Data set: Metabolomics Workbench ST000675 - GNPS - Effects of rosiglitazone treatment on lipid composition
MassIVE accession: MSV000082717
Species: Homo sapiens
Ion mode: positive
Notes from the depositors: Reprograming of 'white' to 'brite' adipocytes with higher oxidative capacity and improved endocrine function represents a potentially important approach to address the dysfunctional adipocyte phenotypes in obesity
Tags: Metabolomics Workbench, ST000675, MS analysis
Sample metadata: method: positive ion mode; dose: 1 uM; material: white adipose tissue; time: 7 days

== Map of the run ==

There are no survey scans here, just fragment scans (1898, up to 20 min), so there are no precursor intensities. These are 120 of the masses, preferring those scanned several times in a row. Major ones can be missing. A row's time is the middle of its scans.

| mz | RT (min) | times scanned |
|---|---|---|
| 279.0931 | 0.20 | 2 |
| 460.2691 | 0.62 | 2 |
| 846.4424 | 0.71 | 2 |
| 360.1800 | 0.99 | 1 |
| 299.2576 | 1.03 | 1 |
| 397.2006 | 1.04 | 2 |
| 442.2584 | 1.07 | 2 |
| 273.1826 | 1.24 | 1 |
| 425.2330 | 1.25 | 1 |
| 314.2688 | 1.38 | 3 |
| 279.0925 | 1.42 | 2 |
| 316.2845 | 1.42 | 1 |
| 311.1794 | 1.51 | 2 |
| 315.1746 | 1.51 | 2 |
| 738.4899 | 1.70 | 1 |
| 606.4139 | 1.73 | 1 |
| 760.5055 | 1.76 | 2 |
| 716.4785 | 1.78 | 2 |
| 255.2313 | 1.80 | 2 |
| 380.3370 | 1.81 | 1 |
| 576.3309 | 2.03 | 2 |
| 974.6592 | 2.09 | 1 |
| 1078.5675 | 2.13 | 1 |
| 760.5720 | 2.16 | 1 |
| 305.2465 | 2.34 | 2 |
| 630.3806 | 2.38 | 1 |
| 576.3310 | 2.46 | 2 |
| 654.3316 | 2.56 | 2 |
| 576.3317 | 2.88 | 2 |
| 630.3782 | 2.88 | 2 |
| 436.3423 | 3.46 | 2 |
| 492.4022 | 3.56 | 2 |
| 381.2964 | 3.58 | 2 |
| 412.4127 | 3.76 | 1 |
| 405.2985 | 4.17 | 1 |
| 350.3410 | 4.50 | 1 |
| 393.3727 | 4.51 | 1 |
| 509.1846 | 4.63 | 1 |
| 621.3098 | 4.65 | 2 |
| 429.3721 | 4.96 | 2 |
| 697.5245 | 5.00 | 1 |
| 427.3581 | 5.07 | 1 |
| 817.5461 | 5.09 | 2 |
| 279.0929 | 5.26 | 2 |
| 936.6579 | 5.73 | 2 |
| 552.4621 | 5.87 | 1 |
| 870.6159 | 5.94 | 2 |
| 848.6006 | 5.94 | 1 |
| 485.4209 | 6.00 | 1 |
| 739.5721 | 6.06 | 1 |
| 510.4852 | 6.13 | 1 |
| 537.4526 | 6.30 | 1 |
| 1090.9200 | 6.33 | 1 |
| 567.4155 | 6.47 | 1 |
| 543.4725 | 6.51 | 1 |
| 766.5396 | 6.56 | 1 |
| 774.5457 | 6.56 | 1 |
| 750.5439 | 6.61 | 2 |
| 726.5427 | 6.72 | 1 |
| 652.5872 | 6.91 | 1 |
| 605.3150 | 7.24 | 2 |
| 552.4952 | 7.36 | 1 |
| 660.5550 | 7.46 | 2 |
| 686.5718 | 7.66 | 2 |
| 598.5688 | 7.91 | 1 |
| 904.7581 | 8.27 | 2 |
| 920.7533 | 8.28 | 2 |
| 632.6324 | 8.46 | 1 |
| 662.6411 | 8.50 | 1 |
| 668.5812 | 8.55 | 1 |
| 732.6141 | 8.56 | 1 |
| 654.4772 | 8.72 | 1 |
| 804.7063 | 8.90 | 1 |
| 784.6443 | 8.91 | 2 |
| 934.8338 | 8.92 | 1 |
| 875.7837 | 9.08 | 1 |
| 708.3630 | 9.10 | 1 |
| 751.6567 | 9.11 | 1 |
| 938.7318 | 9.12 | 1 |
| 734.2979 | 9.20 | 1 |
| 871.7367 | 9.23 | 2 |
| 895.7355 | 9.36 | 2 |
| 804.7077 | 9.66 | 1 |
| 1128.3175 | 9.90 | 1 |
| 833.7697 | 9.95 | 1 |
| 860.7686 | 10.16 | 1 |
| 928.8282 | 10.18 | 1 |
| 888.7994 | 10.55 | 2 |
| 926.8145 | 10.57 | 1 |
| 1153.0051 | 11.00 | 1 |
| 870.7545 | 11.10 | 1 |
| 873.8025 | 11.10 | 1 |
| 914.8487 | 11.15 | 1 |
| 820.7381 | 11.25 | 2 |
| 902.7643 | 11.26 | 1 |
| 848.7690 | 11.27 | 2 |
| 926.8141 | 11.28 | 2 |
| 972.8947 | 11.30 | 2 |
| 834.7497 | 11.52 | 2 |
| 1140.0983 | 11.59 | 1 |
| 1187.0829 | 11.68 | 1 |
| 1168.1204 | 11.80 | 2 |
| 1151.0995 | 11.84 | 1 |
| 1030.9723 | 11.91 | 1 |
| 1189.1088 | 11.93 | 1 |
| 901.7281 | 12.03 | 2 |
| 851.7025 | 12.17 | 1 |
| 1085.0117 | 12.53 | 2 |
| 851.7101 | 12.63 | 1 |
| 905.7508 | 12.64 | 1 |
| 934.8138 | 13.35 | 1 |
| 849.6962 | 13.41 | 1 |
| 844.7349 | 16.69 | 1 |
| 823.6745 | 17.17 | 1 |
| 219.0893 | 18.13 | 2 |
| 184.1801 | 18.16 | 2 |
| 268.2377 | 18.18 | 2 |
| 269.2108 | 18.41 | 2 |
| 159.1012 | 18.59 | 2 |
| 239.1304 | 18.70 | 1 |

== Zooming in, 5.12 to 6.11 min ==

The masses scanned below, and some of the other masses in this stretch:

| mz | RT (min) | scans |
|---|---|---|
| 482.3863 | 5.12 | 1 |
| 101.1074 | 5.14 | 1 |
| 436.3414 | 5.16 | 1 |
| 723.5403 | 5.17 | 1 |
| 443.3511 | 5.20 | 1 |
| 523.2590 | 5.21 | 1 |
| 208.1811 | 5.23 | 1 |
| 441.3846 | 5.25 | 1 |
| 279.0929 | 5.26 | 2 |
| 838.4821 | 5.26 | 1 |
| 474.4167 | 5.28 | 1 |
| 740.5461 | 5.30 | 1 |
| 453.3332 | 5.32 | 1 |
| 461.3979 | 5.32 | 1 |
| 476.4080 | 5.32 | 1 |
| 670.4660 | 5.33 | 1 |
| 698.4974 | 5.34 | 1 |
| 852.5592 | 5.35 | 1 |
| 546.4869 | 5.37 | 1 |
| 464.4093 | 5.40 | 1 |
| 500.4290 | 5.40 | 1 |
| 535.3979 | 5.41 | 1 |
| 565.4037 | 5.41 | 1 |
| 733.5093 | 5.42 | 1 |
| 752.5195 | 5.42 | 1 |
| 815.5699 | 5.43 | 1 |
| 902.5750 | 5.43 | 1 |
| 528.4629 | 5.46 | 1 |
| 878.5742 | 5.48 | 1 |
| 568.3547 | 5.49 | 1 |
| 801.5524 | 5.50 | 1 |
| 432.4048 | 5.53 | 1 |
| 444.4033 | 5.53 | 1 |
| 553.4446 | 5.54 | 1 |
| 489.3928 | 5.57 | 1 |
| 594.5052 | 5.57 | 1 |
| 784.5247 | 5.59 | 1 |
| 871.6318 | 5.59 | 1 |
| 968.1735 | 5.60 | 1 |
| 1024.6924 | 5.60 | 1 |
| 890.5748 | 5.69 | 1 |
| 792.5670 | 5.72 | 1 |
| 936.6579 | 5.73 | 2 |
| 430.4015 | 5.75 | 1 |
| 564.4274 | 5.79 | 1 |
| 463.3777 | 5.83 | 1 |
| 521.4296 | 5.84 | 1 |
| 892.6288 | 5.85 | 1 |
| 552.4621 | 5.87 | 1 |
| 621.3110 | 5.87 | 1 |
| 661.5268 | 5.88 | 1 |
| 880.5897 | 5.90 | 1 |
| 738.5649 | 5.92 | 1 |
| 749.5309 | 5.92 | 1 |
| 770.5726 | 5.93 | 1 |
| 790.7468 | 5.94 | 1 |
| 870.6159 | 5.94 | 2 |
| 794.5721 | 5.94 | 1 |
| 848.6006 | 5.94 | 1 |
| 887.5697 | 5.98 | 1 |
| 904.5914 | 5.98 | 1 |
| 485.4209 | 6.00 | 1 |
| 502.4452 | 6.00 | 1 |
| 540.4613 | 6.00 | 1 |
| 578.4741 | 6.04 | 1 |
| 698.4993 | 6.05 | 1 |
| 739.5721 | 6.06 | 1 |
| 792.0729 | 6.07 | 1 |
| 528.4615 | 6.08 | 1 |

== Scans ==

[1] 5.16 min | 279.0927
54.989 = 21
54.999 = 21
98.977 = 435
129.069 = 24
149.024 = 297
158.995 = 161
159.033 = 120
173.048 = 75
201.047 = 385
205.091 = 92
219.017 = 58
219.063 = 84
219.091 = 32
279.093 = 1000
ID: Composition C18H16OP+; not identified further.

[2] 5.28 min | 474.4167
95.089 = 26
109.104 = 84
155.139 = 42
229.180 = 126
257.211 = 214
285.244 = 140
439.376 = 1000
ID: Level 3: DG 24:0 | C27H52O5 | [M+NH4]+. Only the total of carbons and double bonds is known.
Peak assignments: m/z 439.376 C27H51O4+ (H2O + NH3 lost); m/z 285.244 C17H33O3+; m/z 257.211 C15H29O3+; m/z 229.180 C13H25O3+

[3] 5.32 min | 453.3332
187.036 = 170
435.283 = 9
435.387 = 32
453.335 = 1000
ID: Tentative composition C28H46NaO3+. Another ion of the same compound would help confirm this. Estimated probability 0.81.
Peak assignments: m/z 453.335 C28H46NaO3+ (precursor); m/z 187.036 C9H8NaO3+

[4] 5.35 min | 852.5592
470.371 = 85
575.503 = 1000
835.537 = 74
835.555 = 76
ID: [M+NH4]+ of PI 34:2, C43H79O13P (rule-based lipid annotation).
Peak assignments: m/z 835.537 C43H80O13P+ (NH3 lost); m/z 575.503 C37H67O4+

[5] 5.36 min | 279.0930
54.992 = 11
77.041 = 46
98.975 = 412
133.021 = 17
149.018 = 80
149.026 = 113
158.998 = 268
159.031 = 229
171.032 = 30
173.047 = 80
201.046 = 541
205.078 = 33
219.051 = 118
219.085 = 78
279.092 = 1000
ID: Likely Triphenylphosphine oxide, O=P(c1ccccc1)(c1ccccc1)c1ccccc1 or a close isomer (C18H15OP, [M+H]+).

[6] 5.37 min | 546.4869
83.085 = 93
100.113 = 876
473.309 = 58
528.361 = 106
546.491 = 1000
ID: Formula candidates: C35H64NO3+, score 0.58. Top candidate: [M+H]+ of C35H63NO3. If C35H64NO3+: assigned ions: 100.113 C6H14N+, 83.085 C6H11+.

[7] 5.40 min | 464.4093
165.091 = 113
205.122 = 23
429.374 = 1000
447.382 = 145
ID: Composition C29H54NO3+; not identified further. Estimated probability 0.99. Likely class: Prenol lipids.
Peak assignments: m/z 447.382 C29H51O3+ (NH3 lost); m/z 429.374 C29H49O2+ (H2O + NH3 lost); m/z 165.091 C10H13O2+

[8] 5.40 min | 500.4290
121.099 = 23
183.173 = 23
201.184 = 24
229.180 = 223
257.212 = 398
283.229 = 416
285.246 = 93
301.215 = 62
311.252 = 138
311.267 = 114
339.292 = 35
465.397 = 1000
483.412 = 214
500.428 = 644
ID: Fragments are those of a diacylglycerol. Mass fits DG 26:1, C29H54O5, as [M+NH4]+. Only the total of carbons and double bonds is known.
Peak assignments: m/z 500.428 C29H58NO5+ (precursor); m/z 465.397 C29H53O4+ (H2O + NH3 lost); m/z 283.229 C17H31O3+; m/z 257.212 C15H29O3+; m/z 229.180 C13H25O3+

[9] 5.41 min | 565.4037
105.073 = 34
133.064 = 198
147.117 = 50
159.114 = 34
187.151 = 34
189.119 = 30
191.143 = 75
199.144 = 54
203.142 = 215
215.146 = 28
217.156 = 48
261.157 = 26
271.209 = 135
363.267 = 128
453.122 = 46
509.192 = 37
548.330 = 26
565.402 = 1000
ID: Tentatively Canthaxanthin (Euglenanone), CC(C=CC=C(C)C=CC1=C(C)C(=O)CCC1(C)C)=CC=CC=C(C)C=CC=C(C)C=CC1=C(C)C(=O)CCC1(C)C (C40H52O2, [M+H]+). Estimated probability 0.56. Likely class: Prenol lipids.
Structure candidates for C40H52O2 [M+H]+, most likely first: Canthaxanthin (Euglenanone), CC(C=CC=C(C)C=CC1=C(C)C(=O)CCC1(C)C)=CC=CC=C(C)C=CC=C(C)C=CC1=C(C)C(=O)CCC1(C)C 0.56; CC(C=CC=C(C)C=CC1=C(C)C(=O)CCC1(C)C)=CC=CC=C(C)C=CC=C(C)C=CC1=C(C)CCC(=O)C1(C)C 0.07; 3-Hydroxy-3',4'-didehydro-beta,psi-caroten-4-one, CC(C)=CC=CC(C)=CC=CC(C)=CC=CC(C)=CC=CC=C(C)C=CC=C(C)C=CC1=C(C)C(=O)C(O)CC1(C)C 0.06; CC(C=CC=C(C)C=CC1=C(C)C(=O)CCC1(C)C)=CC=CC=C(C)C=CC=C(C)CCC1=C(C)C(=O)C=CC1(C)C 0.06; CC(C=CC=C(C)C=CC1=C(C)C(=O)CC(C)(C)C1)=CC=CC=C(C)C=CC=C(C)C=CC1=C(C)C(=O)CCC1(C)C 0.04; something else 0.21
Peak assignments: m/z 565.402 C40H53O2+ (precursor); m/z 363.267 C26H35O+; m/z 203.142 C14H19O+; m/z 191.143 C13H19O+; m/z 147.117 C11H15+; m/z 133.064 C9H9O+

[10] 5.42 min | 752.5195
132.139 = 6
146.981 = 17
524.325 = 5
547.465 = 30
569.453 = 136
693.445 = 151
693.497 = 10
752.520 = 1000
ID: C40H76NNaO8P+; most likely C40H76NO8P as [M+Na]+. No structure assigned. Estimated probability 0.98. Likely class: Glycerophospholipids.
Peak assignments: m/z 752.520 C40H76NNaO8P+ (precursor); m/z 693.445 C37H67NaO8P+ (C3H9N lost); m/z 146.981 C2H5NaO4P+; m/z 132.139 C7H18NO+

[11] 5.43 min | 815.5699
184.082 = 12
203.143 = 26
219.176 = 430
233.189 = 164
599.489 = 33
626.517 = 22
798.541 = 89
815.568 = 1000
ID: Tentative composition C49H75N4O6+.

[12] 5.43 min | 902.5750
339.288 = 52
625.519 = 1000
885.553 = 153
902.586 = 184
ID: C47H85NO13P+; most likely C47H81O13P as [M+NH4]+. No structure assigned. Estimated probability 1.00. Likely class: Glycerophospholipids.
Peak assignments: m/z 902.586 C47H85NO13P+ (precursor); m/z 885.553 C47H82O13P+ (NH3 lost); m/z 339.288 C21H39O3+

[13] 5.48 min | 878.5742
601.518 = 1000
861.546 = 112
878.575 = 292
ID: C45H85NO13P+; most likely C45H81O13P as [M+NH4]+. No structure assigned. Estimated probability 0.95. Likely class: Glycerophospholipids.
Peak assignments: m/z 878.575 C45H85NO13P+ (precursor); m/z 861.546 C45H82O13P+ (NH3 lost); m/z 601.518 C39H69O4+

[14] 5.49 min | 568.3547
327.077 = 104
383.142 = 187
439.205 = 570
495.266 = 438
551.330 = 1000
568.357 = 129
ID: C34H51NO4P+; most likely C34H47O4P as [M+NH4]+. No structure assigned. Estimated probability 0.90.
Structure candidates for C34H47O4P [M+NH4]+, most likely first: bis(2,4-ditert-butylphenyl) phenyl phosphate, CC(C)(C)c1ccc(OP(=O)(Oc2ccccc2)Oc2ccc(C(C)(C)C)cc2C(C)(C)C)c(C(C)(C)C)c1 0.22; CC(C)(C)c1ccc(OP(=O)(Oc2ccc(C(C)(C)C)cc2)Oc2ccc(C(C)(C)C)cc2C(C)(C)C)cc1 (in silico) 0.12; something else 0.66
Peak assignments: m/z 568.357 C34H51NO4P+ (precursor); m/z 551.330 C34H48O4P+ (NH3 lost); m/z 495.266 C30H40O4P+ (C4H11N lost); m/z 439.205 C26H32O4P+; m/z 383.142 C22H24O4P+; m/z 327.077 C18H16O4P+

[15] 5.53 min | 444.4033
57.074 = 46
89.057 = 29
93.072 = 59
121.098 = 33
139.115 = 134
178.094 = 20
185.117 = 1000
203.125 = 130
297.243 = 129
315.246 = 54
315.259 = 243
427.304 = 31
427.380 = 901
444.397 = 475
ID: Formula candidates: C26H54NO4+, score 0.80. Top candidate: [M+NH4]+ of C26H50O4. If C26H54NO4+: fragments: 427.380 C26H51O4+, 185.117 C10H17O3+. Precursor loses NH3 to 427.380.

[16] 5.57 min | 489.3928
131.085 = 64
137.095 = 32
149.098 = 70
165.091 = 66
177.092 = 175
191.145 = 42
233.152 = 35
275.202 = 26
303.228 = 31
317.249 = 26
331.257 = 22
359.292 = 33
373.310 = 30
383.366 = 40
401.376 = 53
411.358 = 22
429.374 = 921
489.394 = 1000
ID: Composition C31H53O4+; not identified further. Estimated probability 0.98.
Peak assignments: m/z 489.394 C31H53O4+ (precursor); m/z 429.374 C29H49O2+ (C2H4O2 lost); m/z 401.376 C28H49O+ (C3H4O3 lost); m/z 383.366 C28H47+; m/z 177.092 C11H13O2+; m/z 165.091 C10H13O2+; m/z 131.085 C10H11+

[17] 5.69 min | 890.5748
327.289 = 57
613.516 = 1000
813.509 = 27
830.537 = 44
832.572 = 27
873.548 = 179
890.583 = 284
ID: phosphatidylinositol; PI 37:4; C46H81O13P; [M+NH4]+.
Peak assignments: m/z 890.583 C46H85NO13P+ (precursor); m/z 873.548 C46H82O13P+ (NH3 lost); m/z 613.516 C40H69O4+; m/z 327.289 C20H39O3+

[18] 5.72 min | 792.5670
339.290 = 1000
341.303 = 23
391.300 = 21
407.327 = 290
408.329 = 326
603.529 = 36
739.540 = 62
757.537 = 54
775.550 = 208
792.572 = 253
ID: Composition C42H83NO10P+; not identified further. Estimated probability 0.98. Likely class: Glycerophospholipids.
Peak assignments: m/z 792.572 C42H83NO10P+ (precursor); m/z 775.550 C42H80O10P+ (NH3 lost); m/z 757.537 C42H78O9P+ (H2O + NH3 lost); m/z 408.329 C28H42NO+; m/z 407.327 C22H48O4P+; m/z 339.290 C21H39O3+

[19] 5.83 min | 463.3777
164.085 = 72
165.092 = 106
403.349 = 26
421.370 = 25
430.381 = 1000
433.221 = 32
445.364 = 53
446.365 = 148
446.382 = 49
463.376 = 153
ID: Formula candidates: C29H51O4+, score 0.76. Top candidate: [M+H]+ of C29H50O4.

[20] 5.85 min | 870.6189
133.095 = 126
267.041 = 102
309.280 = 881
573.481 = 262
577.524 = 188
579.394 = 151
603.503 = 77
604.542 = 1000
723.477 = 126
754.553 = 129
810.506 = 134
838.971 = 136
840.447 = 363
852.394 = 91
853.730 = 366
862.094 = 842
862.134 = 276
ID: Tentative composition C48H89NO10P+. Estimated probability 0.74.
Peak assignments: m/z 754.553 C46H77NO5P+; m/z 604.542 C35H75NO4P+; m/z 603.503 C38H67O5+; m/z 309.280 C20H37O2+; m/z 267.041 C12H12O5P+

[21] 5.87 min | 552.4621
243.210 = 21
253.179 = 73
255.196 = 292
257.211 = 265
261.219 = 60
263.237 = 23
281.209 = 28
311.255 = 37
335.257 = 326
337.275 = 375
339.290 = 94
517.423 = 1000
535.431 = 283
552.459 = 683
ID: Fragments are those of a diacylglycerol. Mass fits DG 30:3, C33H58O5, as [M+NH4]+. Sum composition; the individual chains are not resolved.
Peak assignments: m/z 552.459 C33H62NO5+ (precursor); m/z 517.423 C33H57O4+ (H2O + NH3 lost); m/z 339.290 C21H39O3+; m/z 337.275 C21H37O3+; m/z 335.257 C21H35O3+; m/z 257.211 C15H29O3+; m/z 255.196 C15H27O3+; m/z 253.179 C15H25O3+

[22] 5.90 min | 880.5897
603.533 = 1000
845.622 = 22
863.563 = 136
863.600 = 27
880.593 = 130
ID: C45H87NO13P+; most likely C45H83O13P as [M+NH4]+. No structure assigned. Estimated probability 0.99. Likely class: Glycerophospholipids.
Peak assignments: m/z 880.593 C45H87NO13P+ (precursor); m/z 863.563 C45H84O13P+ (NH3 lost); m/z 603.533 C39H71O4+

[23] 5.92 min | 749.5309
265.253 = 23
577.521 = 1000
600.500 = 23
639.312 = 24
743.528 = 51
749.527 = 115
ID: C40H78O10P+; most likely C40H77O10P as [M+H]+. No structure assigned. Estimated probability 0.88.
Peak assignments: m/z 749.527 C40H78O10P+ (precursor); m/z 577.521 C37H69O4+

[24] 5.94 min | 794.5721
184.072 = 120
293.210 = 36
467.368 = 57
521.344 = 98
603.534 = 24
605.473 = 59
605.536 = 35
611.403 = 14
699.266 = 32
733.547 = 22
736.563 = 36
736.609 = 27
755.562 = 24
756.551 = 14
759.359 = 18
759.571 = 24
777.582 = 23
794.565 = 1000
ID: Composition C45H81NO8P+; not identified further. Estimated probability 0.96. Likely class: Glycerophospholipids.
Peak assignments: m/z 794.565 C45H81NO8P+ (precursor); m/z 756.551 C42H79NO8P+ (C3H2 lost); m/z 755.562 C43H80O8P+ (C2HN lost); m/z 736.563 C43H79NO6P+ (C2H2O2 lost); m/z 605.473 C37H66O4P+; m/z 603.534 C39H71O4+; m/z 293.210 C18H29O3+; m/z 184.072 C5H15NO4P+

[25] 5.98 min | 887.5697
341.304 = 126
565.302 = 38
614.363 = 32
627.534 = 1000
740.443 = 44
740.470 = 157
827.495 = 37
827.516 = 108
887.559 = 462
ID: Tentatively the lipid PI 38:4 (C47H83O13P, [M+H]+). Estimated probability 0.62.
Peak assignments: m/z 887.559 C47H84O13P+ (precursor); m/z 627.534 C41H71O4+; m/z 341.304 C21H41O3+

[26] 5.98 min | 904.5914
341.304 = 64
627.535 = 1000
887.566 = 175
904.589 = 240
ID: Appears at about the same time as scan 25, and together they fit one molecule, C47H83O13P, as [M+H]+ there and [M+NH4]+ here. The ion is then C47H87NO13P+.
Peak assignments: m/z 904.589 C47H87NO13P+ (precursor); m/z 887.566 C47H84O13P+ (NH3 lost); m/z 627.535 C41H71O4+; m/z 341.304 C21H41O3+

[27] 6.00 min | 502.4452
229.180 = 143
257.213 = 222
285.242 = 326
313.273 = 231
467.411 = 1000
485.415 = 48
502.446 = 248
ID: [M+NH4]+ of DG 26:0, C29H56O5 (rule-based lipid annotation). Only the total of carbons and double bonds is known.
Peak assignments: m/z 502.446 C29H60NO5+ (precursor); m/z 467.411 C29H55O4+ (H2O + NH3 lost); m/z 313.273 C19H37O3+; m/z 285.242 C17H33O3+; m/z 257.213 C15H29O3+; m/z 229.180 C13H25O3+

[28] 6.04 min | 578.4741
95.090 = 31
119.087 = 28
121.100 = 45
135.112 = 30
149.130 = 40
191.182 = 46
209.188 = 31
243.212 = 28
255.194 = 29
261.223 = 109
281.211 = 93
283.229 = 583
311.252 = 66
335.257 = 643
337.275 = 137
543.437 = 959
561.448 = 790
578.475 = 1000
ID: Composition C35H64NO5+; not identified further. Estimated probability 1.00. Likely class: Glycerolipids.
Peak assignments: m/z 578.475 C35H64NO5+ (precursor); m/z 561.448 C35H61O5+ (NH3 lost); m/z 337.275 C21H37O3+; m/z 335.257 C21H35O3+; m/z 281.211 C17H29O3+; m/z 261.223 C18H29O+

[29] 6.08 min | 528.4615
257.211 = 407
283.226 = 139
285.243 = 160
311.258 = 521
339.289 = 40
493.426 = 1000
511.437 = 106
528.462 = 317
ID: Fragments are those of a diacylglycerol. Mass fits DG 28:1, C31H58O5, as [M+NH4]+. Only the total of carbons and double bonds is known.
Peak assignments: m/z 528.462 C31H62NO5+ (precursor); m/z 511.437 C31H59O5+ (NH3 lost); m/z 493.426 C31H57O4+ (H2O + NH3 lost); m/z 339.289 C21H39O3+; m/z 311.258 C19H35O3+; m/z 285.243 C17H33O3+; m/z 283.226 C17H31O3+; m/z 257.211 C15H29O3+

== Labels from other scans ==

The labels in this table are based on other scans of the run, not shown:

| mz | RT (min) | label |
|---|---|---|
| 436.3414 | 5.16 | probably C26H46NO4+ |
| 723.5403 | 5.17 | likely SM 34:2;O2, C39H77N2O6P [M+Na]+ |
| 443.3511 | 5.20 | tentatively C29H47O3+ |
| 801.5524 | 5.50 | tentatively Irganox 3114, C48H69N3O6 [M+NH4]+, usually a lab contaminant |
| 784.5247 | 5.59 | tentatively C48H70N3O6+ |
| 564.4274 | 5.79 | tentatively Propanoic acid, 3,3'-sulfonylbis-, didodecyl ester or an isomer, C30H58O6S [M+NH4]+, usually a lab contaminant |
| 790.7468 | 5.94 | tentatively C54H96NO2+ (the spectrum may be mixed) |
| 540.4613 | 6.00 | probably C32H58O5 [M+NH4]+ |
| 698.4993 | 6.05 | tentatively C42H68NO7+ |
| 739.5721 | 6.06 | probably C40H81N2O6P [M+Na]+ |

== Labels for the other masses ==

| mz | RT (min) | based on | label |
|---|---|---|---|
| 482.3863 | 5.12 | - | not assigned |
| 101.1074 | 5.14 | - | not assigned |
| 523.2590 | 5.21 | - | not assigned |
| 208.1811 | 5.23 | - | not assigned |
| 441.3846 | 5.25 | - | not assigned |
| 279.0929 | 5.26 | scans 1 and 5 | likely Triphenylphosphine oxide or an isomer, C18H15OP [M+H]+, usually a lab contaminant |
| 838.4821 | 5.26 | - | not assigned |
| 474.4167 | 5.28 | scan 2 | DG 24:0, C27H52O5 [M+NH4]+ |
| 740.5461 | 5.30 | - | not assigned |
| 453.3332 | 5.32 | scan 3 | tentatively C28H46NaO3+ |
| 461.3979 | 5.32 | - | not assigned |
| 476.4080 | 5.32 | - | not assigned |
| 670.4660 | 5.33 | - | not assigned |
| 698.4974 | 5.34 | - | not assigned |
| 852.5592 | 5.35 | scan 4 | PI 34:2, C43H79O13P [M+NH4]+ |
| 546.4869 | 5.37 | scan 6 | not assigned |
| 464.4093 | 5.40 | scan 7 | C29H54NO3+ |
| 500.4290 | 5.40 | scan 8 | DG 26:1, C29H54O5 [M+NH4]+ |
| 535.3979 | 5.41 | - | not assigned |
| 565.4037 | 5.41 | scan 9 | tentatively Canthaxanthin (Euglenanone), C40H52O2 [M+H]+ |
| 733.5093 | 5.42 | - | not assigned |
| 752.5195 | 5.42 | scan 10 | probably C40H76NO8P [M+Na]+ |
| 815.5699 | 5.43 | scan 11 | tentatively C49H75N4O6+ |
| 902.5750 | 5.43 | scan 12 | probably C47H81O13P [M+NH4]+ |
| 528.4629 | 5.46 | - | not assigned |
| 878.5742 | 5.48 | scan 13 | probably C45H81O13P [M+NH4]+ |
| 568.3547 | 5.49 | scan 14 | probably C34H47O4P [M+NH4]+ |
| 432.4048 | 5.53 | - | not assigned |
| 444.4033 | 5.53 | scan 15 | not assigned |
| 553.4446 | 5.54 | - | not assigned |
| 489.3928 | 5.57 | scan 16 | C31H53O4+ |
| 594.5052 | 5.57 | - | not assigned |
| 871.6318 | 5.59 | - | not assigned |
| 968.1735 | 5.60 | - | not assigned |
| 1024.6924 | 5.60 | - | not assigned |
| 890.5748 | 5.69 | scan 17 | PI 37:4, C46H81O13P [M+NH4]+ |
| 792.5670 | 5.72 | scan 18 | C42H83NO10P+ |
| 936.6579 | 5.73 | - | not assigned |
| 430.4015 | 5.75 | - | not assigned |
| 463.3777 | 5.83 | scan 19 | not assigned |
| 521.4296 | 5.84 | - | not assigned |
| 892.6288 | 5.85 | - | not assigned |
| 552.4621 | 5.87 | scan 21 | DG 30:3, C33H58O5 [M+NH4]+ |
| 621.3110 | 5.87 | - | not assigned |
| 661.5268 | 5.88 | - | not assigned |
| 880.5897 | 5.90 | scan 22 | probably C45H83O13P [M+NH4]+ |
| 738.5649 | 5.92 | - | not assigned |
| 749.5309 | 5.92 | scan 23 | probably C40H77O10P [M+H]+ |
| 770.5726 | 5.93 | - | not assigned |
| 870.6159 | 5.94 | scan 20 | tentatively C48H89NO10P+ |
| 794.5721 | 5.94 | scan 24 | C45H81NO8P+ |
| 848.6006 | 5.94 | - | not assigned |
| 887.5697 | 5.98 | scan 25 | tentatively PI 38:4, C47H83O13P [M+H]+ |
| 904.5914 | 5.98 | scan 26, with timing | probably [M+NH4]+ of the molecule that gives 887.5697 (tentatively PI 38:4) |
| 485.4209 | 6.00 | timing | probably [M+H]+ of the molecule that gives 502.4452 (DG 26:0) |
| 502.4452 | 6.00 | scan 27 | DG 26:0, C29H56O5 [M+NH4]+ |
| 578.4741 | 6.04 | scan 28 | C35H64NO5+ |
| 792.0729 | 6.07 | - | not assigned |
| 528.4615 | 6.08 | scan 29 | DG 28:1, C31H58O5 [M+NH4]+ |

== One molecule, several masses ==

- At 5.98 min, 2 masses probably come from one molecule, tentatively PI 38:4 (C47H83O13P): 887.5697 [M+H]+ and 904.5914 [M+NH4]+.
- At 6.00 min, 2 masses probably come from one molecule, DG 26:0 (C29H56O5): 502.4452 [M+NH4]+ and 485.4209 [M+H]+.